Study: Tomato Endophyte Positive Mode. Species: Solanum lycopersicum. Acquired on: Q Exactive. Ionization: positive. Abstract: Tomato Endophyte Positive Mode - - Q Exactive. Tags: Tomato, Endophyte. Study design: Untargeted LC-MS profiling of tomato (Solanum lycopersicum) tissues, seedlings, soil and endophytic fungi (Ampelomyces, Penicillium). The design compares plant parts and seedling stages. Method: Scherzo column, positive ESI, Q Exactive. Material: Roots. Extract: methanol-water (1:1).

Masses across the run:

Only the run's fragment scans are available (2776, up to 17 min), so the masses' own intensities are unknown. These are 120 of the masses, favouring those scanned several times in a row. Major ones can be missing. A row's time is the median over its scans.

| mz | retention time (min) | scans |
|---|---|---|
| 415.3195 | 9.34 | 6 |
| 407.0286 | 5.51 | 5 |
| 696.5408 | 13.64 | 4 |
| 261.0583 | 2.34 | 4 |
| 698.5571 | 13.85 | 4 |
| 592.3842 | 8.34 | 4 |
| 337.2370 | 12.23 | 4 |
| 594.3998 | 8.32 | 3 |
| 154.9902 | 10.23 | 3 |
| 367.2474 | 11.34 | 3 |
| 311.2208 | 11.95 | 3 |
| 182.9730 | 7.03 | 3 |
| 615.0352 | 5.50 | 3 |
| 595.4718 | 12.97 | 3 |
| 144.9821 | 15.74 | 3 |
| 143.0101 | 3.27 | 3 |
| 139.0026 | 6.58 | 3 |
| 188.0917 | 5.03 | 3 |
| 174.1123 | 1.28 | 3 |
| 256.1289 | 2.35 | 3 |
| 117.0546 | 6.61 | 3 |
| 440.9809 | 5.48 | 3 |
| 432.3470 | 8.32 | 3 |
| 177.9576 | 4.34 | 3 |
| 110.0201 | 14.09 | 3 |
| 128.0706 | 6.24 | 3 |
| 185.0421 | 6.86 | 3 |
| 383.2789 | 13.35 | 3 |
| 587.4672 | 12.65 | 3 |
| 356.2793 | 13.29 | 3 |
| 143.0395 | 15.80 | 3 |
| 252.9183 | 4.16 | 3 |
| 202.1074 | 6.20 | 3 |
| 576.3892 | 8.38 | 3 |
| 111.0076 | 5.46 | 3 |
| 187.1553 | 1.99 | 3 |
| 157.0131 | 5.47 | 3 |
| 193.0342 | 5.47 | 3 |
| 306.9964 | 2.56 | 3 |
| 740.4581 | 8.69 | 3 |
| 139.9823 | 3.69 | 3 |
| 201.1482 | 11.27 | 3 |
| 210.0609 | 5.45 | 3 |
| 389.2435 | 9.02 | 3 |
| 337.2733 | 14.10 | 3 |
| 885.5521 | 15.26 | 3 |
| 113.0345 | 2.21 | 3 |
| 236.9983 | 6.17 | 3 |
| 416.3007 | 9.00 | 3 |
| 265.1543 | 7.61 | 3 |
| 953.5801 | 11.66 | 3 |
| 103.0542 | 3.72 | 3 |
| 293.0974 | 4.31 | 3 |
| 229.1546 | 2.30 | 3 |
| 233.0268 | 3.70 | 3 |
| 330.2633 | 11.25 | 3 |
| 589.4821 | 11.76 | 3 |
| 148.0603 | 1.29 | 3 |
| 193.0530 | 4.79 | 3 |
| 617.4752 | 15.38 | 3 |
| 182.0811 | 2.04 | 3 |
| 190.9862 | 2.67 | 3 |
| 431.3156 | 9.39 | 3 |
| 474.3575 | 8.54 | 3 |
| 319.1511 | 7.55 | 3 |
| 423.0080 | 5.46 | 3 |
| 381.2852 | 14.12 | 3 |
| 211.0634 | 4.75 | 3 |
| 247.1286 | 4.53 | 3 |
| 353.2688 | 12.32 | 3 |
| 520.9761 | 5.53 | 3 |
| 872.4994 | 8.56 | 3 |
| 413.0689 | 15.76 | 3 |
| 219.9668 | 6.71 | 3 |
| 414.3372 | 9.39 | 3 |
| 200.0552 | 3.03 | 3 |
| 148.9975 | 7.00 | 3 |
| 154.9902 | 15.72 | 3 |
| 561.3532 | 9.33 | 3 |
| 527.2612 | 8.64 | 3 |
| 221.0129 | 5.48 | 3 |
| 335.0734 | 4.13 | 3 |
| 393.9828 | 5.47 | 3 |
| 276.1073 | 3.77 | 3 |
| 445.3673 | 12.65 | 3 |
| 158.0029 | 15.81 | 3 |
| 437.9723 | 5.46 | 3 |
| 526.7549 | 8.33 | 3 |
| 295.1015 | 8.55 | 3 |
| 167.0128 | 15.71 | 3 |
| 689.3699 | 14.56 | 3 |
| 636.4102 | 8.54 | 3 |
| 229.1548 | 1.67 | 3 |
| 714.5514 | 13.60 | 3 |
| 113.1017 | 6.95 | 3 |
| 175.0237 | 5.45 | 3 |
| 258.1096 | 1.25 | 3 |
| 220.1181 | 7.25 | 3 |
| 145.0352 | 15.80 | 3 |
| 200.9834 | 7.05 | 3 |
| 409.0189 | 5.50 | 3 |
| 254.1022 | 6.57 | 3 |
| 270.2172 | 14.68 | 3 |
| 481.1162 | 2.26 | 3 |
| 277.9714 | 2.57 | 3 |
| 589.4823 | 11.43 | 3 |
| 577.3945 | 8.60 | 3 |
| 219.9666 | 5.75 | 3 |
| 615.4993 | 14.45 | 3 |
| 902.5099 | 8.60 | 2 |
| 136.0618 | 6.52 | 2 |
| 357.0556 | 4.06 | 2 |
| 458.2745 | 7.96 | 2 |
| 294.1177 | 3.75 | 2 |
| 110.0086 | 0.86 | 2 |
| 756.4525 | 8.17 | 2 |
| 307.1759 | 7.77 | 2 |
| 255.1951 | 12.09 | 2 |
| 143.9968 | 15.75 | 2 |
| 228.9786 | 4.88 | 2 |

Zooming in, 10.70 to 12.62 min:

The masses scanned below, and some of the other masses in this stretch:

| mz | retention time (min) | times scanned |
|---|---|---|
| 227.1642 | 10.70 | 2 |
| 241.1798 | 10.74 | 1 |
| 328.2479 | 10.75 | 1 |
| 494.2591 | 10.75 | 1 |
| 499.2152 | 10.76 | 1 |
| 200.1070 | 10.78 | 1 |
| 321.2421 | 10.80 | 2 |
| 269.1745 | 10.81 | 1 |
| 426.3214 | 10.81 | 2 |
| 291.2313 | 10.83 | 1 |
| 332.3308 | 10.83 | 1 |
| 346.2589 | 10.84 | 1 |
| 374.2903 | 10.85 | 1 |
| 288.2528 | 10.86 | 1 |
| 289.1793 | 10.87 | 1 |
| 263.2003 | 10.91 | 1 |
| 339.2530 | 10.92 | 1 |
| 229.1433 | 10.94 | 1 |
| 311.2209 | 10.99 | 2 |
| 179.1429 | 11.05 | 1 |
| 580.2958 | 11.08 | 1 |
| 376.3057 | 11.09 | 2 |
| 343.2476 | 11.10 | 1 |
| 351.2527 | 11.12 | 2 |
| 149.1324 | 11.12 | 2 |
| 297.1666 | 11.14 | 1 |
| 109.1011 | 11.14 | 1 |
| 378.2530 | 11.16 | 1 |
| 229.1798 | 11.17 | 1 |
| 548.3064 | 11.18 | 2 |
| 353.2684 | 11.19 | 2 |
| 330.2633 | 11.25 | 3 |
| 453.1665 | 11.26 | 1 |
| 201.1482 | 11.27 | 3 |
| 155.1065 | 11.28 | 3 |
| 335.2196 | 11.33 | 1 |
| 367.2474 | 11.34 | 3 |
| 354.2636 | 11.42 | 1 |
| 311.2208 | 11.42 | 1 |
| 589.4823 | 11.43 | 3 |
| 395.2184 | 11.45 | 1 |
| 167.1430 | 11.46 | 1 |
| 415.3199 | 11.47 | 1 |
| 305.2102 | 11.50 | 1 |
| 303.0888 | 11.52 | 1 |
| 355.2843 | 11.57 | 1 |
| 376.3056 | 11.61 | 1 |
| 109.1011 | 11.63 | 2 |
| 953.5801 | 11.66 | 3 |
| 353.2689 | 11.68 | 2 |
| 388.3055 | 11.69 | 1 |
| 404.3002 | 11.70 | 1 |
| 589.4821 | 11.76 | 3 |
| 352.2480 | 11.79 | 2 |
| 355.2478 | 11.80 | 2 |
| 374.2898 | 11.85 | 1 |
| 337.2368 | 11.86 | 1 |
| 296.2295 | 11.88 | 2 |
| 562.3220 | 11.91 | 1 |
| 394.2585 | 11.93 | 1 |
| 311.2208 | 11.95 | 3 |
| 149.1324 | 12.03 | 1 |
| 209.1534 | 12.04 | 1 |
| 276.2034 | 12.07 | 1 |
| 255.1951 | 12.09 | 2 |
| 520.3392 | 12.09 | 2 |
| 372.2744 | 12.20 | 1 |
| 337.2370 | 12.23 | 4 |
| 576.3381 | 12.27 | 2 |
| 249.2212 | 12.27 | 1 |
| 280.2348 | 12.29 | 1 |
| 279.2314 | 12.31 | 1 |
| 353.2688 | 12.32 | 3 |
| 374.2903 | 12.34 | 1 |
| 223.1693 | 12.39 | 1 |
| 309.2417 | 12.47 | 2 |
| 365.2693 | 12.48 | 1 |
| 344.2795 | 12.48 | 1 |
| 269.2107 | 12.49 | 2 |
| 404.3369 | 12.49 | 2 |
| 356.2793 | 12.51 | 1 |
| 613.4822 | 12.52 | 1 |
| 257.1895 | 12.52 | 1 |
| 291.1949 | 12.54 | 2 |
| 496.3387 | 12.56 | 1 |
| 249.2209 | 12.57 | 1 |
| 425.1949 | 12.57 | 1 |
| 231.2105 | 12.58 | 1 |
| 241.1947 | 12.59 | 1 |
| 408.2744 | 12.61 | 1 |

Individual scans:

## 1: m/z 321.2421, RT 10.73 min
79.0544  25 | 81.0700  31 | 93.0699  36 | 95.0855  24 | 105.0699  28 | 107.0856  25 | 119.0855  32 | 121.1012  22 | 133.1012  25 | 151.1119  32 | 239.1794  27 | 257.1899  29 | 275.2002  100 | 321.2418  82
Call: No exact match. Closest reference: FA 18:2;O3 ([M+H-2H2O]+ 293.2111), shifted by +28.0313 (+C2H4). That gives C20H33O3+. Reads as C2H4 more (chain two carbons longer, or two methyls). Treat the relationship as a lead only.
Assigned peaks: 79.0544 C6H7+ | 81.0700 C6H9+ | 93.0699 C7H9+ | 95.0855 C7H11+ | 105.0699 C8H9+ | 107.0856 C8H11+ | 119.0855 C9H11+ | 121.1012 C9H13+ | 133.1012 C10H13+ | 151.1119 C10H15O+ | 239.1794 C18H23+ | 257.1899 C18H25O+ | 275.2002 C18H27O2+ loss of C2H6O | 321.2418 C20H33O3+ precursor

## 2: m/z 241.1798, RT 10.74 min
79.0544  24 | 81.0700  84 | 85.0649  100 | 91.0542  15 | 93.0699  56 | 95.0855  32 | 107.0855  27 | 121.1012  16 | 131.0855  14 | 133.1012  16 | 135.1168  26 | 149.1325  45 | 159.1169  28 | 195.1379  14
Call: Composition C14H25O3+; not identified further.
Assigned peaks: 79.0544 C6H7+ | 81.0700 C6H9+ | 85.0649 C5H9O+ | 91.0542 C7H7+ | 93.0699 C7H9+ | 95.0855 C7H11+ | 107.0855 C8H11+ | 121.1012 C9H13+ | 131.0855 C10H11+ | 135.1168 C10H15+ | 149.1325 C11H17+ loss of C3H8O3 | 159.1169 C12H15+ | 195.1379 C12H19O2+ loss of C2H6O

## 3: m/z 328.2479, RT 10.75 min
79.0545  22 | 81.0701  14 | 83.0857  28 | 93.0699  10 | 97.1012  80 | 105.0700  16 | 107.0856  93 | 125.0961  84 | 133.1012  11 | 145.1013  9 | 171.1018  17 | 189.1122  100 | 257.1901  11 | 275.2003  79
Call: Composition C18H34NO4+; not identified further.
Assigned peaks: 79.0545 C6H7+ | 81.0701 C6H9+ | 83.0857 C6H11+ | 93.0699 C7H9+ | 97.1012 C7H13+ | 105.0700 C8H9+ | 107.0856 C8H11+ | 125.0961 C8H13O+ | 133.1012 C10H13+ | 145.1013 C11H13+ | 171.1018 C9H15O3+ | 189.1122 C9H17O4+ | 257.1901 C18H25O+ | 275.2003 C18H27O2+ loss of 2 H2O + NH3

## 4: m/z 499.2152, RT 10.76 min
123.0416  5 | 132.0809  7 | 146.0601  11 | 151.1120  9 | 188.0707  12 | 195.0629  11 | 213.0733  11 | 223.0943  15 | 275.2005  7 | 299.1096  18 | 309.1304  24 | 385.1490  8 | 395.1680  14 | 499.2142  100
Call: Likely formula C22H36O11 ([M+Na]+, ion C22H36NaO11+). Likely class: Carboxylic acids and derivatives. Another ion of the same compound would help confirm this.
Assigned peaks: 123.0416 C5H8NaO2+ | 151.1120 C10H15O+ | 195.0629 C8H12NaO4+ | 213.0733 C8H14NaO5+ | 223.0943 C10H16NaO4+ | 275.2005 C18H27O2+ | 299.1096 C12H20NaO7+ | 309.1304 C14H22NaO6+ | 385.1490 C18H25O9+ | 395.1680 C18H28NaO8+ | 499.2142 C22H36NaO11+ precursor

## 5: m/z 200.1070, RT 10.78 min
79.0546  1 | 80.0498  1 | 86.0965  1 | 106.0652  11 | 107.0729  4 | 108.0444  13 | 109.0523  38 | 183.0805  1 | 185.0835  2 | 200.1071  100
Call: Likely formula C13H13NO ([M+H]+, ion C13H14NO+).
Assigned peaks: 106.0652 C7H8N+ loss of C6H6O | 107.0729 C7H9N+• | 108.0444 C6H6NO+ loss of C7H8 | 109.0523 C6H7NO+• | 200.1071 C13H14NO+ precursor

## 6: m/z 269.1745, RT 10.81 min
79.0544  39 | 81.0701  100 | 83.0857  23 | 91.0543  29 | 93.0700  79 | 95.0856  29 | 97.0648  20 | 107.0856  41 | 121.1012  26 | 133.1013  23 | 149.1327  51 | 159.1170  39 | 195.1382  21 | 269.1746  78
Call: Composition C15H25O4+; not identified further.
Assigned peaks: 79.0544 C6H7+ | 81.0701 C6H9+ | 83.0857 C6H11+ | 91.0543 C7H7+ | 93.0700 C7H9+ | 95.0856 C7H11+ | 97.0648 C6H9O+ | 107.0856 C8H11+ | 121.1012 C9H13+ | 133.1013 C10H13+ | 149.1327 C11H17+ | 159.1170 C12H15+ | 195.1382 C12H19O2+ loss of C3H6O2 | 269.1746 C15H25O4+ precursor

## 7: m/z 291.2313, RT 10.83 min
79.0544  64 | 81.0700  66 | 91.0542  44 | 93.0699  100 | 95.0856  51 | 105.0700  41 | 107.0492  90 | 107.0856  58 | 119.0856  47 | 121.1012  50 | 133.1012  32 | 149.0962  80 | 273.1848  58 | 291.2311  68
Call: Composition C19H31O2+; not identified further.
Assigned peaks: 79.0544 C6H7+ | 81.0700 C6H9+ | 91.0542 C7H7+ | 93.0699 C7H9+ | 95.0856 C7H11+ | 105.0700 C8H9+ | 107.0492 C7H7O+ | 107.0856 C8H11+ | 119.0856 C9H11+ | 121.1012 C9H13+ | 133.1012 C10H13+ | 149.0962 C10H13O+ | 291.2311 C19H31O2+ precursor

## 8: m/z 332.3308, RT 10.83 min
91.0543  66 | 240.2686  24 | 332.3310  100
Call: Benzyl-dimethyl-tetradecylammonium, CCCCCCCCCCCCCC[N+](C)(C)Cc1ccccc1 or a close isomer (C23H42N, [M]+).
Assigned peaks: 91.0543 C7H7+ | 240.2686 C16H34N+ loss of C7H8 | 332.3310 C23H42N+ precursor

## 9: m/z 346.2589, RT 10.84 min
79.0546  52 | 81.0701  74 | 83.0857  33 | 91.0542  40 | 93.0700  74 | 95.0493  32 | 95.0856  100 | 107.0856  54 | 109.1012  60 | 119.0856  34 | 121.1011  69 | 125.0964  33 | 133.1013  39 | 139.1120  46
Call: Composition C18H36NO5+; not identified further.
Assigned peaks: 79.0546 C6H7+ | 81.0701 C6H9+ | 83.0857 C6H11+ | 91.0542 C7H7+ | 93.0700 C7H9+ | 95.0493 C6H7O+ | 95.0856 C7H11+ | 107.0856 C8H11+ | 109.1012 C8H13+ | 119.0856 C9H11+ | 121.1011 C9H13+ | 125.0964 C8H13O+ | 133.1013 C10H13+ | 139.1120 C9H15O+

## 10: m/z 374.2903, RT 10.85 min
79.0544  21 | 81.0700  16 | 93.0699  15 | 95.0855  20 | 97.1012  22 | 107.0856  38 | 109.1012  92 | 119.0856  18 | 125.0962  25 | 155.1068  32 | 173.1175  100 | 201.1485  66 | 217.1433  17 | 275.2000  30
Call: Likely formula C20H36O5 ([M+NH4]+, ion C20H40NO5+).
Assigned peaks: 79.0544 C6H7+ | 81.0700 C6H9+ | 93.0699 C7H9+ | 95.0855 C7H11+ | 97.1012 C7H13+ | 107.0856 C8H11+ | 109.1012 C8H13+ | 119.0856 C9H11+ | 125.0962 C8H13O+ | 155.1068 C9H15O2+ | 173.1175 C9H17O3+ | 201.1485 C11H21O3+ | 217.1433 C11H21O4+ | 275.2000 C18H27O2+

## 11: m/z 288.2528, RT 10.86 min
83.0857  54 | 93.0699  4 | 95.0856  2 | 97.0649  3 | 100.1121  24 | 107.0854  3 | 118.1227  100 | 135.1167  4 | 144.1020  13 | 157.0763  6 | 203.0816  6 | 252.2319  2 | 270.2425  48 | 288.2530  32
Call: Likely formula C16H33NO3 ([M+H]+, ion C16H34NO3+).
Assigned peaks: 83.0857 C6H11+ | 100.1121 C6H14N+ | 118.1227 C6H16NO+ | 144.1020 C7H14NO2+ | 270.2425 C16H32NO2+ loss of H2O | 288.2530 C16H34NO3+ precursor

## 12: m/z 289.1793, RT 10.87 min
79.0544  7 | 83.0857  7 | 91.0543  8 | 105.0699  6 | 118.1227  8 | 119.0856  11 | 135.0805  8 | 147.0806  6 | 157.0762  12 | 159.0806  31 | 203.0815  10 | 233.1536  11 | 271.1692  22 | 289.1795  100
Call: Composition C18H25O3+; not identified further.
Assigned peaks: 79.0544 C6H7+ | 83.0857 C6H11+ | 91.0543 C7H7+ | 105.0699 C8H9+ | 119.0856 C9H11+ | 135.0805 C9H11O+ | 147.0806 C10H11O+ | 159.0806 C11H11O+ | 233.1536 C15H21O2+ loss of C3H4O | 271.1692 C18H23O2+ loss of H2O | 289.1795 C18H25O3+ precursor

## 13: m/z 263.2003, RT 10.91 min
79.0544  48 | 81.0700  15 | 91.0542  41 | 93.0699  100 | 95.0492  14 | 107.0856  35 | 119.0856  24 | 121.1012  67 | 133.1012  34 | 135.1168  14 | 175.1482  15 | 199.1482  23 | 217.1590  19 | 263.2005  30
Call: Composition C17H27O2+; not identified further.
Assigned peaks: 79.0544 C6H7+ | 81.0700 C6H9+ | 91.0542 C7H7+ | 93.0699 C7H9+ | 95.0492 C6H7O+ | 107.0856 C8H11+ | 119.0856 C9H11+ | 121.1012 C9H13+ | 133.1012 C10H13+ | 135.1168 C10H15+ | 175.1482 C13H19+ loss of C4H8O2 | 199.1482 C15H19+ | 217.1590 C15H21O+ loss of C2H6O | 263.2005 C17H27O2+ precursor

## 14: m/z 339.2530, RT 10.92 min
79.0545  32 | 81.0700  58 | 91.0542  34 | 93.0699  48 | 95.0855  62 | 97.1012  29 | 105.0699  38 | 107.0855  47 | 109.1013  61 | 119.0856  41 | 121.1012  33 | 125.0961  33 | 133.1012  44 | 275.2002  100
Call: Tentatively the lipid FA 18:3;O2 ethyl ester (C20H34O4, [M+H]+).
Assigned peaks: 79.0545 C6H7+ | 81.0700 C6H9+ | 91.0542 C7H7+ | 93.0699 C7H9+ | 95.0855 C7H11+ | 97.1012 C7H13+ | 105.0699 C8H9+ | 107.0855 C8H11+ | 109.1013 C8H13+ | 119.0856 C9H11+ | 121.1012 C9H13+ | 125.0961 C8H13O+ | 133.1012 C10H13+ | 275.2002 C18H27O2+

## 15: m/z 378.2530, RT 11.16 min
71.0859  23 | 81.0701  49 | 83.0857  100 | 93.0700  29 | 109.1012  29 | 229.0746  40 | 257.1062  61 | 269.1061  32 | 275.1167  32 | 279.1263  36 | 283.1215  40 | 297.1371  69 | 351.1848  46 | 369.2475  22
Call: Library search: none. No formula scored well. Low-mass fragments fit 109.1012 C8H13+, 93.0700 C7H9+, 83.0857 C6H11+, 81.0701 C6H9+, 71.0859 C5H11+.

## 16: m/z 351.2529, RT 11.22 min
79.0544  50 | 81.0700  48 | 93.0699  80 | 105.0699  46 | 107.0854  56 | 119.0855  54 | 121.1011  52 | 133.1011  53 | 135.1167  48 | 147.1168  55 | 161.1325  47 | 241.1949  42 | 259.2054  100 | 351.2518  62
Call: Likely formula C21H34O4 ([M+H]+, ion C21H35O4+).
Assigned peaks: 79.0544 C6H7+ | 81.0700 C6H9+ | 93.0699 C7H9+ | 105.0699 C8H9+ | 107.0854 C8H11+ | 119.0855 C9H11+ | 121.1011 C9H13+ | 133.1011 C10H13+ | 135.1167 C10H15+ | 147.1168 C11H15+ | 161.1325 C12H17+ | 241.1949 C18H25+ | 259.2054 C18H27O+ loss of C3H8O3 | 351.2518 C21H35O4+ precursor

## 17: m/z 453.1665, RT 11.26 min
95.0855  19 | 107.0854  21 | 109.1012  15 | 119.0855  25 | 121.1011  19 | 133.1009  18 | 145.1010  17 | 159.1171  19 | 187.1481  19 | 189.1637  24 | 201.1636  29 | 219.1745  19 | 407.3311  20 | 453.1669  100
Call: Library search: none. Candidate ion formulas, none certain: C22H30O8P+ 0.54; C24H25N2O7+ 0.09. The first would be C22H29O8P as [M+H]+. Under C22H30O8P+: assigned ions: 219.1745 C15H23O+, 201.1636 C15H21+, 189.1637 C14H21+, 187.1481 C14H19+, 159.1171 C12H15+, 145.1010 C11H13+, 133.1009 C10H13+, 121.1011 C9H13+, 119.0855 C9H11+, 109.1012 C8H13+, 107.0854 C8H11+, 95.0855 C7H11+.

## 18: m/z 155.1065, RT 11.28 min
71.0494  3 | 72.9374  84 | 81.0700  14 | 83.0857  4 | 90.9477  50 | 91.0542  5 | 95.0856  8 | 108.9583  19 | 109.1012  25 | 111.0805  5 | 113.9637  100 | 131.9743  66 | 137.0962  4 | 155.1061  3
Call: Likely formula C9H14O2 ([M+H]+, ion C9H15O2+). Much of the strong signal is not assigned to this ion.

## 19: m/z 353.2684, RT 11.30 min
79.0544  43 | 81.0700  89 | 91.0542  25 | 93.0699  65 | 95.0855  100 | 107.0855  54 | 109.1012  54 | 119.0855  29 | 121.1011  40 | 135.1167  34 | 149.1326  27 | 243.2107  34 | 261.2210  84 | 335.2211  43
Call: Tentatively the lipid MG 18:3 (C21H36O4, [M+H]+).
Assigned peaks: 79.0544 C6H7+ | 81.0700 C6H9+ | 91.0542 C7H7+ | 93.0699 C7H9+ | 95.0855 C7H11+ | 107.0855 C8H11+ | 109.1012 C8H13+ | 119.0855 C9H11+ | 121.1011 C9H13+ | 135.1167 C10H15+ | 149.1326 C11H17+ | 243.2107 C18H27+ | 261.2210 C18H29O+ loss of C3H8O3

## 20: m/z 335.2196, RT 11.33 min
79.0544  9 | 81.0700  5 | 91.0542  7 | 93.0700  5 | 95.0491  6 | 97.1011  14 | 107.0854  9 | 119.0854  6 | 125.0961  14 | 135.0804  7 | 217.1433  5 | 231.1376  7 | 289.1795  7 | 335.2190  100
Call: Ion formula probably C18H32NaO4+. This scan alone may not settle the call.
Assigned peaks: 79.0544 C6H7+ | 81.0700 C6H9+ | 91.0542 C7H7+ | 93.0700 C7H9+ | 95.0491 C6H7O+ | 97.1011 C7H13+ | 107.0854 C8H11+ | 119.0854 C9H11+ | 125.0961 C8H13O+ | 135.0804 C9H11O+ | 217.1433 C11H21O4+ | 335.2190 C18H32NaO4+ precursor

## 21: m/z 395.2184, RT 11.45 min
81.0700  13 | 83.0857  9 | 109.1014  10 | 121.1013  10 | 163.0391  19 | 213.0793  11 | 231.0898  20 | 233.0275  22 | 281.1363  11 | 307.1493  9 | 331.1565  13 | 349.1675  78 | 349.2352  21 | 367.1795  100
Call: Ion formula probably C20H36KO5+. Another ion of the same compound would help confirm this.

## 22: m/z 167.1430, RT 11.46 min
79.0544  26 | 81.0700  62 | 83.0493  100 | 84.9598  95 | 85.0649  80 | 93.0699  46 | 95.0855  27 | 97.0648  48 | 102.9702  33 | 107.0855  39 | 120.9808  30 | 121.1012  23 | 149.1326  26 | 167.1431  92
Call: Likely formula C11H18O ([M+H]+, ion C11H19O+).
Assigned peaks: 79.0544 C6H7+ loss of C5H12O | 81.0700 C6H9+ loss of C5H10O | 83.0493 C5H7O+ loss of C6H12 | 85.0649 C5H9O+ loss of C6H10 | 93.0699 C7H9+ loss of C4H10O | 95.0855 C7H11+ loss of C4H8O | 97.0648 C6H9O+ loss of C5H10 | 107.0855 C8H11+ loss of C3H8O | 121.1012 C9H13+ loss of C2H6O | 149.1326 C11H17+ loss of H2O | 167.1431 C11H19O+ precursor
Structure candidates for C11H18O [M+H]+, most likely first: 0.07 2,4-Undecadienal, CCCCCCC=CC=CC=O | 0.06 cyclobutyl(cyclohexyl)methanone, O=C(C1CCCCC1)C1CCC1 | 0.03 2,6-dimethylnona-6,8-dien-4-one, C=CC=C(C)CC(=O)CC(C)C | 0.84 other

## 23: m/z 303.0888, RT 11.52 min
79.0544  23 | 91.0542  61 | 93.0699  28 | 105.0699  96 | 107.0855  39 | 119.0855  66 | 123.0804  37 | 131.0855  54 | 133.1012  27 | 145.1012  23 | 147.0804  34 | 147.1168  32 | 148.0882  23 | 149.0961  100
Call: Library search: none. Candidate ion formulas, none certain: C13H19O6S+ 0.64; C16H16ClN2O2+ 0.20. The first would be C13H18O6S as [M+H]+. Under C13H19O6S+: fragments: 149.0961 C10H13O+, 147.1168 C11H15+, 147.0804 C10H11O+, 145.1012 C11H13+, 133.1012 C10H13+, 131.0855 C10H11+, 123.0804 C8H11O+, 119.0855 C9H11+, 107.0855 C8H11+, 105.0699 C8H9+, 93.0699 C7H9+, 91.0542 C7H7+, 79.0544 C6H7+.

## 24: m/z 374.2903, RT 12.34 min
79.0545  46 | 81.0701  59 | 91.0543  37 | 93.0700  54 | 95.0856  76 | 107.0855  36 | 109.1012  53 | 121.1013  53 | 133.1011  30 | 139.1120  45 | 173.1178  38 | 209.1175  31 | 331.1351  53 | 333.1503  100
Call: Likely formula C20H36O5 ([M+NH4]+, ion C20H40NO5+).
Assigned peaks: 79.0545 C6H7+ | 81.0701 C6H9+ | 91.0543 C7H7+ | 93.0700 C7H9+ | 95.0856 C7H11+ | 107.0855 C8H11+ | 109.1012 C8H13+ | 121.1013 C9H13+ | 133.1011 C10H13+ | 139.1120 C9H15O+ | 173.1178 C9H17O3+

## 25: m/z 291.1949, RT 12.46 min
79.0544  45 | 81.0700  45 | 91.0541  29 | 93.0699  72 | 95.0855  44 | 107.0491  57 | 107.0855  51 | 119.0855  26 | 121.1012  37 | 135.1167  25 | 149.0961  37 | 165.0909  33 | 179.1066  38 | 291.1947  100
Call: Level 3: related to FA 18:4, with +O -H2 (+13.9793 Da). Ion C18H27O3+, neutral C18H26O3. Reads as CH2 oxidized to a carbonyl. The formula is firmer than the structure.
Assigned peaks: 79.0544 C6H7+ | 81.0700 C6H9+ | 91.0541 C7H7+ | 93.0699 C7H9+ | 95.0855 C7H11+ | 107.0491 C7H7O+ | 107.0855 C8H11+ | 119.0855 C9H11+ | 121.1012 C9H13+ | 135.1167 C10H15+ | 149.0961 C10H13O+ | 165.0909 C10H13O2+ | 179.1066 C11H15O2+ | 291.1947 C18H27O3+ precursor

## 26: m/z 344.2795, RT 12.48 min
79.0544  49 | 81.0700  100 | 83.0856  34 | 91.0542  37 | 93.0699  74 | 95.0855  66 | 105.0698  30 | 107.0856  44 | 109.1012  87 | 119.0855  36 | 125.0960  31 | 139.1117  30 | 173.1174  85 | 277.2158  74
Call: Likely formula C19H34O4 ([M+NH4]+, ion C19H38NO4+).
Assigned peaks: 79.0544 C6H7+ | 81.0700 C6H9+ | 83.0856 C6H11+ | 91.0542 C7H7+ | 93.0699 C7H9+ | 95.0855 C7H11+ | 105.0698 C8H9+ | 107.0856 C8H11+ | 109.1012 C8H13+ | 119.0855 C9H11+ | 125.0960 C8H13O+ | 139.1117 C9H15O+ | 173.1174 C9H17O3+ | 277.2158 C18H29O2+

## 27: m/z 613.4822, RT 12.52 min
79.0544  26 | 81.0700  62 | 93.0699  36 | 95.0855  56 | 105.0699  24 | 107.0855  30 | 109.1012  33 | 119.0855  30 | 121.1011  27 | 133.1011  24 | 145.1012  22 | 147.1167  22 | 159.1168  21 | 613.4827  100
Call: Composition C39H65O5+; not identified further.
Assigned peaks: 79.0544 C6H7+ | 81.0700 C6H9+ | 93.0699 C7H9+ | 95.0855 C7H11+ | 105.0699 C8H9+ | 107.0855 C8H11+ | 109.1012 C8H13+ | 119.0855 C9H11+ | 121.1011 C9H13+ | 133.1011 C10H13+ | 145.1012 C11H13+ | 147.1167 C11H15+ | 159.1168 C12H15+ | 613.4827 C39H65O5+ precursor

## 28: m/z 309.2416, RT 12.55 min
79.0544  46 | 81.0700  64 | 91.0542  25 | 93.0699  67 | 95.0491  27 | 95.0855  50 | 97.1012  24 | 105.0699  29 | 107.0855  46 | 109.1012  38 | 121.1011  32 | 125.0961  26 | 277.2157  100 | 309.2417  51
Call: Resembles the [M+H]+ spectrum of FA 18:3;O (m/z 295.2268); the precursor differs by +CH2. Likely C19H32O3, observed as [M+H]+. Suggests one more CH2 (methylated form or homolog). The link is tentative.
Assigned peaks: 79.0544 C6H7+ | 81.0700 C6H9+ | 91.0542 C7H7+ | 93.0699 C7H9+ | 95.0491 C6H7O+ | 95.0855 C7H11+ | 97.1012 C7H13+ | 105.0699 C8H9+ | 107.0855 C8H11+ | 109.1012 C8H13+ | 121.1011 C9H13+ | 125.0961 C8H13O+ | 277.2157 C18H29O2+ loss of CH4O | 309.2417 C19H33O3+ precursor

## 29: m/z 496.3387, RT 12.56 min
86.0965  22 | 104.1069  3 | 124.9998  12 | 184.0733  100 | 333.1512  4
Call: Level 3: LPC 16:0 | C24H50NO7P | [M+H]+.
Assigned peaks: 86.0965 C5H12N+ | 124.9998 C2H6O4P+ | 184.0733 C5H15NO4P+

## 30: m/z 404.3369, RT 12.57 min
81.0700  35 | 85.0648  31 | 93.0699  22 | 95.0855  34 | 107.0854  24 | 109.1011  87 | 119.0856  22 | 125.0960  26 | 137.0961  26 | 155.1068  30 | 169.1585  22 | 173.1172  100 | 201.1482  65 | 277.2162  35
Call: Likely formula C22H42O5 ([M+NH4]+, ion C22H46NO5+).
Assigned peaks: 81.0700 C6H9+ | 85.0648 C5H9O+ | 93.0699 C7H9+ | 95.0855 C7H11+ | 107.0854 C8H11+ | 109.1011 C8H13+ | 119.0856 C9H11+ | 125.0960 C8H13O+ | 137.0961 C9H13O+ | 155.1068 C9H15O2+ | 169.1585 C11H21O+ | 173.1172 C9H17O3+ | 201.1482 C11H21O3+

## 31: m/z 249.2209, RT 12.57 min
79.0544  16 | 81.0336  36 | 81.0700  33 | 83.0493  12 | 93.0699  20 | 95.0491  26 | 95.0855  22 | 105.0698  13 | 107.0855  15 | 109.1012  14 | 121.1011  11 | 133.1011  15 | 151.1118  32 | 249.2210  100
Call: Composition C17H29O+; not identified further.
Assigned peaks: 79.0544 C6H7+ | 81.0336 C5H5O+ | 81.0700 C6H9+ | 83.0493 C5H7O+ | 93.0699 C7H9+ | 95.0491 C6H7O+ | 95.0855 C7H11+ | 105.0698 C8H9+ | 107.0855 C8H11+ | 109.1012 C8H13+ | 121.1011 C9H13+ | 133.1011 C10H13+ | 151.1118 C10H15O+ loss of C7H14 | 249.2210 C17H29O+ precursor

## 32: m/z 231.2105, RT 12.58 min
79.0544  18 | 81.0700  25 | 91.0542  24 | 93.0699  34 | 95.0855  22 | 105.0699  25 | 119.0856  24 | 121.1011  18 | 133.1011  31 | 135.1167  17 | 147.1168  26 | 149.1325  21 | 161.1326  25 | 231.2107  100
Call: Composition C17H27+; not identified further.
Assigned peaks: 79.0544 C6H7+ | 81.0700 C6H9+ | 91.0542 C7H7+ | 93.0699 C7H9+ | 95.0855 C7H11+ | 105.0699 C8H9+ | 119.0856 C9H11+ | 121.1011 C9H13+ | 133.1011 C10H13+ loss of C7H14 | 135.1167 C10H15+ loss of C7H12 | 147.1168 C11H15+ loss of C6H12 | 149.1325 C11H17+ loss of C6H10 | 161.1326 C12H17+ loss of C5H10 | 231.2107 C17H27+ precursor

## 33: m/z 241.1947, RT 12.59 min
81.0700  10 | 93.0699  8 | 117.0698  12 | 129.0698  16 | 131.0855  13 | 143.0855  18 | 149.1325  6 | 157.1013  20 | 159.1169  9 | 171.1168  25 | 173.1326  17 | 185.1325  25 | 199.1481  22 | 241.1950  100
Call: Composition C18H25+; not identified further.
Assigned peaks: 81.0700 C6H9+ | 93.0699 C7H9+ | 117.0698 C9H9+ | 129.0698 C10H9+ | 131.0855 C10H11+ | 143.0855 C11H11+ loss of C7H14 | 149.1325 C11H17+ loss of C7H8 | 157.1013 C12H13+ loss of C6H12 | 159.1169 C12H15+ loss of C6H10 | 171.1168 C13H15+ loss of C5H10 | 173.1326 C13H17+ loss of C5H8 | 185.1325 C14H17+ loss of C4H8 | 199.1481 C15H19+ loss of C3H6 | 241.1950 C18H25+ precursor

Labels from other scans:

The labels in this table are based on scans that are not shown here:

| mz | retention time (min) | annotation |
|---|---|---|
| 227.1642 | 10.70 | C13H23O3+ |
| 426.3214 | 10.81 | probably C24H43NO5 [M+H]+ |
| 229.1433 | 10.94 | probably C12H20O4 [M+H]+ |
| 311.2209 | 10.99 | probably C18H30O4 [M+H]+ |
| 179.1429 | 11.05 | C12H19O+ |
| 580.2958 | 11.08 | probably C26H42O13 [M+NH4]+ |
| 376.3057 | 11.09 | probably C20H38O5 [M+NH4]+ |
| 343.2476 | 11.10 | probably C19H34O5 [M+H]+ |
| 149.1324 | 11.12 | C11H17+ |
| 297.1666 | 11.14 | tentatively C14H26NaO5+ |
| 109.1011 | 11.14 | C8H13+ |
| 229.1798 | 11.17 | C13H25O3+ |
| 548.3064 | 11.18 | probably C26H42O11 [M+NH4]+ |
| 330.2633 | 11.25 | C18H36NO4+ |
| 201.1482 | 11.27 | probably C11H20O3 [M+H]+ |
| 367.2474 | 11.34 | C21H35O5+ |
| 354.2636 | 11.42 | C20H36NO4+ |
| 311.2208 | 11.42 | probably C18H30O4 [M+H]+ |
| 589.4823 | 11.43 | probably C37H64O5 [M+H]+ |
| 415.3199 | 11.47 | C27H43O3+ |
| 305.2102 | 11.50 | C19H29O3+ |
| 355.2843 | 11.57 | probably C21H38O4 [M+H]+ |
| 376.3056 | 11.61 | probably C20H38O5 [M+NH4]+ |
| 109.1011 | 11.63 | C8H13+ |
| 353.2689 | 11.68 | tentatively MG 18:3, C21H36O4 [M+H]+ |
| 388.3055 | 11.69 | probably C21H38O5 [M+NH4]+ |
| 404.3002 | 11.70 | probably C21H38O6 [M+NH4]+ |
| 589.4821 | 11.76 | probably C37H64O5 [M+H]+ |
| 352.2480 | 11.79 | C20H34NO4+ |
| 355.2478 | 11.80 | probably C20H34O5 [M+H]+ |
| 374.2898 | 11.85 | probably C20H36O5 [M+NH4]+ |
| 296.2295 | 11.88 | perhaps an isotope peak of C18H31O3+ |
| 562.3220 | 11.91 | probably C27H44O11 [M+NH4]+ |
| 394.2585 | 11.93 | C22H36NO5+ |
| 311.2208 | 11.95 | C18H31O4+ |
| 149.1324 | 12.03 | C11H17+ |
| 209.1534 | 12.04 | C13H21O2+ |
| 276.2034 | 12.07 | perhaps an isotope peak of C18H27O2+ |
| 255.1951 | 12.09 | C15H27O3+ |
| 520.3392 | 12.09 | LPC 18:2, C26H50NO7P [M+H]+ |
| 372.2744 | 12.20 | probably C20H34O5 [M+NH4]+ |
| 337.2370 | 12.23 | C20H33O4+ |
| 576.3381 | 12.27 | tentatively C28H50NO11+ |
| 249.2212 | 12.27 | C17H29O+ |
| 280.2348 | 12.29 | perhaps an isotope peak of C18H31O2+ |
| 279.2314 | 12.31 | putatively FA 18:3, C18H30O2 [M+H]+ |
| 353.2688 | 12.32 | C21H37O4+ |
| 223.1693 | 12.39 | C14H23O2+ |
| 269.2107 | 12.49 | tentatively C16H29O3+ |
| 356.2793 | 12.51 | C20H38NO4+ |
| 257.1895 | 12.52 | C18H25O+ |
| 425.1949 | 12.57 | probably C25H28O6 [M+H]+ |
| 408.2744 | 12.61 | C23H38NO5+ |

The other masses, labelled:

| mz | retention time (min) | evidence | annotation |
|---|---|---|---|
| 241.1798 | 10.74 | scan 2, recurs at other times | C14H25O3+ (perhaps background, or a peak's tail) |
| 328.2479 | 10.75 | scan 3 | C18H34NO4+ |
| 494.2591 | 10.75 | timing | probably [M+NH4]+ of the molecule that gives 499.2152 (C22H36O11) |
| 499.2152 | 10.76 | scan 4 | probably C22H36O11 [M+Na]+ |
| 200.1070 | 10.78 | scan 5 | probably C13H13NO [M+H]+ |
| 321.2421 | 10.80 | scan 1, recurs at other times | C20H33O3+ (perhaps background, or a peak's tail) |
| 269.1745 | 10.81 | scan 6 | C15H25O4+ |
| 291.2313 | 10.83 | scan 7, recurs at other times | C19H31O2+ (perhaps background, or a peak's tail) |
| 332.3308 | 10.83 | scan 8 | Benzyl-dimethyl-tetradecylammonium or an isomer, C23H42N [M]+, usually a lab contaminant |
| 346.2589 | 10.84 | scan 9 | C18H36NO5+ |
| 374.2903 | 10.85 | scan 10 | probably C20H36O5 [M+NH4]+ |
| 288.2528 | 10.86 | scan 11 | probably C16H33NO3 [M+H]+ |
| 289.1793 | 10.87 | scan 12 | C18H25O3+ |
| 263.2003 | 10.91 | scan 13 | C17H27O2+ |
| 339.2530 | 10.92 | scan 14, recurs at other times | tentatively FA 18:3;O2 ethyl ester, C20H34O4 [M+H]+ (perhaps background, or a peak's tail) |
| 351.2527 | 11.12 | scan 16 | probably C21H34O4 [M+H]+ |
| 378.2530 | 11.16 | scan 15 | unassigned |
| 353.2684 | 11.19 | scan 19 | tentatively MG 18:3, C21H36O4 [M+H]+ |
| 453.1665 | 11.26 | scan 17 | unassigned |
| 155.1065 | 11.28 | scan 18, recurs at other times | probably C9H14O2 [M+H]+ (the spectrum may be mixed) (perhaps background, or a peak's tail) |
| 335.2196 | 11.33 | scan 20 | tentatively C18H32NaO4+ |
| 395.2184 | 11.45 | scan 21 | tentatively C20H36KO5+ |
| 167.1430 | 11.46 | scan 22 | probably C11H18O [M+H]+ |
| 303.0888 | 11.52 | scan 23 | unassigned |
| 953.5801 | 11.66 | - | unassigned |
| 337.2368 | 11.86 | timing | probably [M+H-H2O]+ of the molecule that gives 355.2478 (C20H34O5) |
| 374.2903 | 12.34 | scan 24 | probably C20H36O5 [M+NH4]+ |
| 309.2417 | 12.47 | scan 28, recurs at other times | probably C19H32O3 [M+H]+ (perhaps background, or a peak's tail) |
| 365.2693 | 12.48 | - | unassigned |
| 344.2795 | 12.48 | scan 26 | probably C19H34O4 [M+NH4]+ |
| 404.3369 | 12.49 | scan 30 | probably C22H42O5 [M+NH4]+ |
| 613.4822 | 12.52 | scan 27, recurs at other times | C39H65O5+ (perhaps background, or a peak's tail) |
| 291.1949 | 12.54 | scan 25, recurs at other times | C18H27O3+ (perhaps background, or a peak's tail) |
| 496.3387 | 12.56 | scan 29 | LPC 16:0, C24H50NO7P [M+H]+ |
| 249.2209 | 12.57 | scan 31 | C17H29O+ |
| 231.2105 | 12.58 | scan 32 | C17H27+ |
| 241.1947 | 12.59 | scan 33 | C18H25+ |

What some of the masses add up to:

- At 10.76 min, 2 masses probably come from one molecule, C22H36O11: 499.2152 [M+Na]+ and 494.2591 [M+NH4]+.
- At 11.80 min, 2 masses probably come from one molecule, C20H34O5: 355.2478 [M+H]+ and 337.2368 [M+H-H2O]+.